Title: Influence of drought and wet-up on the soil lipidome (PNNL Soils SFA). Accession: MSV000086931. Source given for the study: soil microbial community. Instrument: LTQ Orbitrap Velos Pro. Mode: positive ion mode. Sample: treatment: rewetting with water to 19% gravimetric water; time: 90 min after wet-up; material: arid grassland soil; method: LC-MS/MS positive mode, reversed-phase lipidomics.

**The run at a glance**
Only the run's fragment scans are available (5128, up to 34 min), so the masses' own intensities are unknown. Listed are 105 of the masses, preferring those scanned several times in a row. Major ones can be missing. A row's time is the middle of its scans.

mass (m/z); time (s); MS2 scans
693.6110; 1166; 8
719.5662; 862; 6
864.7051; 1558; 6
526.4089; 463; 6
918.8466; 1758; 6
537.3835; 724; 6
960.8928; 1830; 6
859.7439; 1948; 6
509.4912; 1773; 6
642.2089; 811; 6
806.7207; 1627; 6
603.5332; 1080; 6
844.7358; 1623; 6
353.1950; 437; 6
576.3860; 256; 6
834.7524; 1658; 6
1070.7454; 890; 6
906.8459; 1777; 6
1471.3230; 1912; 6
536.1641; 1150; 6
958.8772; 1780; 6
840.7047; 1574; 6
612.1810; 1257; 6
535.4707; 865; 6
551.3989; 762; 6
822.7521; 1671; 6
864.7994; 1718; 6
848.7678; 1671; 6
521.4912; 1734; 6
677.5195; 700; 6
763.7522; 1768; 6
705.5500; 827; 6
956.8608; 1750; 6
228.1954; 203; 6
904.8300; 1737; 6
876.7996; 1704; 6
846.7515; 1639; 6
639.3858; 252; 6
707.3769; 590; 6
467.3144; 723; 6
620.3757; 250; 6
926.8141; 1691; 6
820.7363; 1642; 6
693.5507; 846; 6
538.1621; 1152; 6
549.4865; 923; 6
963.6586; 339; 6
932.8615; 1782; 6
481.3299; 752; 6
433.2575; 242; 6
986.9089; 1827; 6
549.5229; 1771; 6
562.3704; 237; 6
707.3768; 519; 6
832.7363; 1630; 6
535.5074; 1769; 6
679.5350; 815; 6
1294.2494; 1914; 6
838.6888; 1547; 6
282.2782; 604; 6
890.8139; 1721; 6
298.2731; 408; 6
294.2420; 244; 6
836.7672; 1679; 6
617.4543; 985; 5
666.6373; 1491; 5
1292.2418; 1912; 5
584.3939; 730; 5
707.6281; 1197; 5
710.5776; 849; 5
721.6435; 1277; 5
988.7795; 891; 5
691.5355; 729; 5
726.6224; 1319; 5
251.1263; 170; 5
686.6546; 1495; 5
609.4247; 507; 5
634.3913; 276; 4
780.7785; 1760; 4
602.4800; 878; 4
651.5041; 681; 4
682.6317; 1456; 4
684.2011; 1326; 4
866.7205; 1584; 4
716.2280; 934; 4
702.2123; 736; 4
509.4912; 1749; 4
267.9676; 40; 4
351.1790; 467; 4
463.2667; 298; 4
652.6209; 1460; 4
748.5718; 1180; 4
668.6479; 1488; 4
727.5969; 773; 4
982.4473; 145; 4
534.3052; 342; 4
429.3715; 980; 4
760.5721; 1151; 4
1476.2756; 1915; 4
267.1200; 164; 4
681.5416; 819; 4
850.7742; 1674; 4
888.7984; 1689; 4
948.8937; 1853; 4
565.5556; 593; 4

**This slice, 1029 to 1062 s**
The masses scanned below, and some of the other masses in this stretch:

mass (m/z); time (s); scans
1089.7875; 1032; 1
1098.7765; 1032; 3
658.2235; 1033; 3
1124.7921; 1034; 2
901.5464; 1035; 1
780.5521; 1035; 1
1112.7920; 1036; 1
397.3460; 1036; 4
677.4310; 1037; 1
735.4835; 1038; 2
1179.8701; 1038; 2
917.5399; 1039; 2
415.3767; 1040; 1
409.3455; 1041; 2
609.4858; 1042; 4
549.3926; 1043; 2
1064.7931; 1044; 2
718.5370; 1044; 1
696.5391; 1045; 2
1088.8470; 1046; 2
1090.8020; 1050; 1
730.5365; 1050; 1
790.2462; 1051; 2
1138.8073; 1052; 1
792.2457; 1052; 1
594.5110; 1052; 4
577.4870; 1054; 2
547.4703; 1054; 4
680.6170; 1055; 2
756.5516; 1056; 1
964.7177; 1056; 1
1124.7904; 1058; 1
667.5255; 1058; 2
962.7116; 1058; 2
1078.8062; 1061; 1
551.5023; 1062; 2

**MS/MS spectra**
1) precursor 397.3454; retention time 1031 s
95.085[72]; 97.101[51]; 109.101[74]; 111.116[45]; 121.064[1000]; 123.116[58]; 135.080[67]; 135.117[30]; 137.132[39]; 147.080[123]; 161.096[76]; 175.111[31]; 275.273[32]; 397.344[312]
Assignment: Ion formula probably C28H45O+. Estimated probability 0.81.
Peak formulas, by exact mass:
397.344: C28H45O+ (precursor)
161.096: C11H13O+
147.080: C10H11O+
135.080: C9H11O+
123.116: C9H15+
121.064: C8H9O+
111.116: C8H15+
109.101: C8H13+
97.101: C7H13+
95.085: C7H11+

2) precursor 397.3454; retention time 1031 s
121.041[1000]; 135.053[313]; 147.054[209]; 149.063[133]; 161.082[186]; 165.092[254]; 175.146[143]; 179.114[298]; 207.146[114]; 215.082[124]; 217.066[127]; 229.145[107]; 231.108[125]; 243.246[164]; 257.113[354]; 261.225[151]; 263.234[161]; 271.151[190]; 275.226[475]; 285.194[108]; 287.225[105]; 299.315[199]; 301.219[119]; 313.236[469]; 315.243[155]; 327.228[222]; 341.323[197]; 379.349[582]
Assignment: Ion formula probably C28H45O+. A better scan would help confirm this. Much of the strong signal is not assigned to this ion.

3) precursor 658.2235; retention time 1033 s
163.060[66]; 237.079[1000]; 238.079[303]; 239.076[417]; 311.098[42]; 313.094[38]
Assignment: Tentative formulas, best first: C34H37NNaO11+ 0.11.

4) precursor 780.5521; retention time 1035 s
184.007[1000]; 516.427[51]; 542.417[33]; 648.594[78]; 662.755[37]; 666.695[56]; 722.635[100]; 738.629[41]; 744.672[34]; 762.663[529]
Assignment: The ion is C44H79NO8P+. Estimated probability 0.92.
Peak formulas, by exact mass:
648.594: C41H78NO4+

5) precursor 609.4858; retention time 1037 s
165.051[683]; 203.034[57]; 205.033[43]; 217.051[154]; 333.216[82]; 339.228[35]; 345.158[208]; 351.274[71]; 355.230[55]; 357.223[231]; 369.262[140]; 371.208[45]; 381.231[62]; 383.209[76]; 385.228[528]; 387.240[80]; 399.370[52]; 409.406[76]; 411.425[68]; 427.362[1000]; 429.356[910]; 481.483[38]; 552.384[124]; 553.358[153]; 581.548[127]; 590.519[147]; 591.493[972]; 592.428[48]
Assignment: Ion formula probably C40H65O4+. A better scan would help confirm this. Much of the strong signal is not assigned to this ion.

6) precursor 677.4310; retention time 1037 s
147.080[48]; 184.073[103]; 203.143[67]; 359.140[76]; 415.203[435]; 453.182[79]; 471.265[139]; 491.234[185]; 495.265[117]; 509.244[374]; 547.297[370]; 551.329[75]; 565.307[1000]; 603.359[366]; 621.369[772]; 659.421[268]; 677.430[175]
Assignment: Ion formula probably C42H62O5P+. Estimated probability 0.51.
Peak formulas, by exact mass:
677.430: C42H62O5P+ (precursor)
659.421: C42H60O4P+
621.369: C38H54O5P+
603.359: C38H52O4P+
565.307: C34H46O5P+
551.329: C34H48O4P+
547.297: C34H44O4P+
509.244: C30H38O5P+
495.265: C30H40O4P+
491.234: C30H36O4P+
471.265: C28H40O4P+
453.182: C26H30O5P+
415.203: C24H32O4P+
203.143: C14H19O+
147.080: C10H11O+

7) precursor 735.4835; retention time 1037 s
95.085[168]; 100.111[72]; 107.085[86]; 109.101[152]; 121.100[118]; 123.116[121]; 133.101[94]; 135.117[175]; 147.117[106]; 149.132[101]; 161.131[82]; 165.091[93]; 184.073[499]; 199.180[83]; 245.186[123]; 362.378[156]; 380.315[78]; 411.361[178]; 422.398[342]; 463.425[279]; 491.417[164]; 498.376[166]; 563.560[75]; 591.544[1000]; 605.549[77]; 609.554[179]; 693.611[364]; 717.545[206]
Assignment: By mass alone: 161.131 C12H17+, 149.132 C11H17+, 147.117 C11H15+, 135.117 C10H15+, 133.101 C10H13+, 123.116 C9H15+, 121.100 C9H13+, 109.101 C8H13+, 107.085 C8H11+, 100.111 C6H14N+, 95.085 C7H11+.

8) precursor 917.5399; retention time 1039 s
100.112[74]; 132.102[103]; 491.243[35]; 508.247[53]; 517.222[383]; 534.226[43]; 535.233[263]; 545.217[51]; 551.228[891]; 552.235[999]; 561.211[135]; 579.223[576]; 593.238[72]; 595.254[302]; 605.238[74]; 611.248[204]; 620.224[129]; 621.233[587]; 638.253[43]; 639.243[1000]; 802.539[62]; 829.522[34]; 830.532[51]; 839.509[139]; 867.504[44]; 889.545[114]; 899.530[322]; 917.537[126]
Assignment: Losses from the precursor: H2O to 899.530, CO to 889.545. By mass alone: 132.102 C6H14NO2+, 100.112 C6H14N+.

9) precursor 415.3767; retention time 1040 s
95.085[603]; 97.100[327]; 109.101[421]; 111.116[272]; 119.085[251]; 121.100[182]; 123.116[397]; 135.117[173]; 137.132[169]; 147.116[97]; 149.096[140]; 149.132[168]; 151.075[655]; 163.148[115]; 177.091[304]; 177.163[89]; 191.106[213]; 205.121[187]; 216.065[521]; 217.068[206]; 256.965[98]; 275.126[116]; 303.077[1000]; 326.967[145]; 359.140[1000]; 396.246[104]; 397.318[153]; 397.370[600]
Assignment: C25H51O4+; most likely C25H50O4 as [M+H]+. No structure assigned.

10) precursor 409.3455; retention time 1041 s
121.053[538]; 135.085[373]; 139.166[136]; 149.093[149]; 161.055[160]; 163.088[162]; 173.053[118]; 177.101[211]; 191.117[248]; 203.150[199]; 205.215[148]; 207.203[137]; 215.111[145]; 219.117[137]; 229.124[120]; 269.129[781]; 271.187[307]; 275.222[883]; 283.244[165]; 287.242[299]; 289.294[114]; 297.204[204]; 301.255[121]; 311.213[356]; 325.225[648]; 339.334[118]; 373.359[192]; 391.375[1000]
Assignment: The ion is C29H45O+. A better scan would help confirm this. Much of the strong signal is not assigned to this ion.

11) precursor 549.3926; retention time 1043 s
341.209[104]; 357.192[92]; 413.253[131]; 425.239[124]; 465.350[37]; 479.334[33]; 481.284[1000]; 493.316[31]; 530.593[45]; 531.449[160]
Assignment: Ion formula probably C36H53O4+. A better scan would help confirm this. Much of the strong signal is not assigned to this ion.

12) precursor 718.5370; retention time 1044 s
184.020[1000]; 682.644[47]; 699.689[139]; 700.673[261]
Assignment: Ion formula probably C39H77NO8P+. A better scan would help confirm this.

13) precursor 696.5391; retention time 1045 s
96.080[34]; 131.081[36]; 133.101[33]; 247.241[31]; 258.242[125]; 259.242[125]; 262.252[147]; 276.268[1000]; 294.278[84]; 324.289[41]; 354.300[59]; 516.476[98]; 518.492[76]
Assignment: A weak lead: HexCer 34:3;O2, C40H73NO8, [M+H]+. Estimated probability 0.59.
Peak formulas, by exact mass:
518.492: C34H64NO2+
516.476: C34H62NO2+
354.300: C21H40NO3+
324.289: C20H38NO2+
294.278: C19H36NO+
276.268: C19H34N+
262.252: C18H32N+
259.242: C19H31+
258.242: C15H32NO2+

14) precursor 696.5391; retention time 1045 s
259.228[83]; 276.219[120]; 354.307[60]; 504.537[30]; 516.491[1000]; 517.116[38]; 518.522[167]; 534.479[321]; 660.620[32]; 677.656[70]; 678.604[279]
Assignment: The ion is C40H74NO8+. A better scan would help confirm this.

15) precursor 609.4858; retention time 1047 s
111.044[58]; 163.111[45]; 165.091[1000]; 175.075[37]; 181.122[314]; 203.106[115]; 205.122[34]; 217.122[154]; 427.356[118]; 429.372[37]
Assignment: Ion formula probably C40H65O4+. Estimated probability 0.81.
Peak formulas, by exact mass:
427.356: C29H47O2+
217.122: C14H17O2+
203.106: C13H15O2+
181.122: C11H17O2+
165.091: C10H13O2+
163.111: C11H15O+
111.044: C6H7O2+

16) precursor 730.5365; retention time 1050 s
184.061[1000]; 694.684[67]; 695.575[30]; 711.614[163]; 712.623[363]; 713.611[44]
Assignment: Ion formula probably C40H77NO8P+. Estimated probability 0.74.
Peak formulas, by exact mass:
184.061: C8H10NO4+

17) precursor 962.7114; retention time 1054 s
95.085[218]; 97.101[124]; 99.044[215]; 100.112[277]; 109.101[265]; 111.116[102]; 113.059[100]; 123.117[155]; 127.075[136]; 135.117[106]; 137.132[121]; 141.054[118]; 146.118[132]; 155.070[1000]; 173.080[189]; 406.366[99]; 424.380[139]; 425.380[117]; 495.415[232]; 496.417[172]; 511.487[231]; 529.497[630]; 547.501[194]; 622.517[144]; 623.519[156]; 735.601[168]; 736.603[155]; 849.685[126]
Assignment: By mass alone: 155.070 C8H11O3+, 146.118 C7H16NO2+, 137.132 C10H17+, 135.117 C10H15+, 127.075 C7H11O2+, 123.117 C9H15+, 113.059 C6H9O2+, 111.116 C8H15+, 109.101 C8H13+, 100.112 C6H14N+, 97.101 C7H13+, 95.085 C7H11+.

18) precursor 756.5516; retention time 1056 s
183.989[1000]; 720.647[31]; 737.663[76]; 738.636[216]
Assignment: The ion is C42H79NO8P+. A better scan would help confirm this.

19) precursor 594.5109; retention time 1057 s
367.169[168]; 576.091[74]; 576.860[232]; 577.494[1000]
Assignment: Reads as inorganic or metal-containing ion. A better scan would help confirm this. Estimated probability 0.78.

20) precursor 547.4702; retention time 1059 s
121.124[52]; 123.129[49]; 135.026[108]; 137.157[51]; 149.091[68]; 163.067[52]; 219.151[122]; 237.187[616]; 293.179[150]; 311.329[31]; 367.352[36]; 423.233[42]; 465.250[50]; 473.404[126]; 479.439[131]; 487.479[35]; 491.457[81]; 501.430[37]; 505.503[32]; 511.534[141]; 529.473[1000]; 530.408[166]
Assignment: The ion is C35H63O4+. A better scan would help confirm this. Much of the strong signal is not assigned to this ion.

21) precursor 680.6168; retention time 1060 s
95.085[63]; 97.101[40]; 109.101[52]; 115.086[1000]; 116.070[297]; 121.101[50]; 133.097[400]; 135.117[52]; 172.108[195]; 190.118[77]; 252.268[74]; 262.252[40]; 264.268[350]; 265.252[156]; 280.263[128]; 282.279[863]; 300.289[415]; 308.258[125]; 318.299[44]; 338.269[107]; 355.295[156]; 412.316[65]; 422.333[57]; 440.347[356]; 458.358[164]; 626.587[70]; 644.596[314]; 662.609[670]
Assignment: The ion is C42H82NO5+. Estimated probability 0.95.
Peak formulas, by exact mass:
662.609: C42H80NO4+
644.596: C42H78NO3+
626.587: C42H76NO2+
338.269: C20H36NO3+
318.299: C18H40NO3+
308.258: C19H34NO2+
300.289: C18H38NO2+
282.279: C18H36NO+
280.263: C18H34NO+
265.252: C18H33O+
264.268: C18H34N+
262.252: C18H32N+
252.268: C17H34N+
135.117: C10H15+
121.101: C9H13+
116.070: C5H10NO2+
109.101: C8H13+
97.101: C7H13+
95.085: C7H11+

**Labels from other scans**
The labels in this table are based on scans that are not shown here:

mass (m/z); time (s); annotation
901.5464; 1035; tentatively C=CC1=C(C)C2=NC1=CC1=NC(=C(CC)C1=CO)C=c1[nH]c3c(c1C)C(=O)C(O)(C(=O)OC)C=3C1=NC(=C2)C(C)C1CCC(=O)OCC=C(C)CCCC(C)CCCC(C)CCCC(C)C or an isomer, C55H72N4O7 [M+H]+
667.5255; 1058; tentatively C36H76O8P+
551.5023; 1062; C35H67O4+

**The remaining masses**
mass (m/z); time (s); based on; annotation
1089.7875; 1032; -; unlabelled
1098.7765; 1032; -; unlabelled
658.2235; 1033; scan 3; unlabelled
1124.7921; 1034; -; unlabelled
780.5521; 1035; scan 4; C44H79NO8P+
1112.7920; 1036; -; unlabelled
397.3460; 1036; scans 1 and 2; tentatively C28H45O+
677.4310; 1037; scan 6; tentatively C42H62O5P+
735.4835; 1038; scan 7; unlabelled
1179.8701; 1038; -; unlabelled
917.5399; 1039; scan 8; unlabelled
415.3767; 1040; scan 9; probably C25H50O4 [M+H]+
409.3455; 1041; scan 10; probably C29H45O+ (the spectrum may be mixed)
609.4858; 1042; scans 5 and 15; tentatively C40H65O4+ (the spectrum may be mixed)
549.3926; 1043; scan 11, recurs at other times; tentatively C36H53O4+ (the spectrum may be mixed) (perhaps background, or a peak's tail)
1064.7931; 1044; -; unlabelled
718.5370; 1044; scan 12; tentatively C39H77NO8P+
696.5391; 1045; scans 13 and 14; tentatively HexCer 34:3;O2, C40H73NO8 [M+H]+
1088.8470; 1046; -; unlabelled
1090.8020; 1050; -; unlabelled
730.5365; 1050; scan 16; tentatively C40H77NO8P+
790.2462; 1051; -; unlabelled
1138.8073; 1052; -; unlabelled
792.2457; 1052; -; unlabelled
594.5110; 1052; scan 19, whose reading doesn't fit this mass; unlabelled
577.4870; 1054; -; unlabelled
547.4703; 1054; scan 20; probably C35H63O4+ (the spectrum may be mixed)
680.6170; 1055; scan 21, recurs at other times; C42H82NO5+ (perhaps background, or a peak's tail)
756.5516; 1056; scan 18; probably C42H79NO8P+
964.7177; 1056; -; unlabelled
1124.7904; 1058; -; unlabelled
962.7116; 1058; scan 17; unlabelled
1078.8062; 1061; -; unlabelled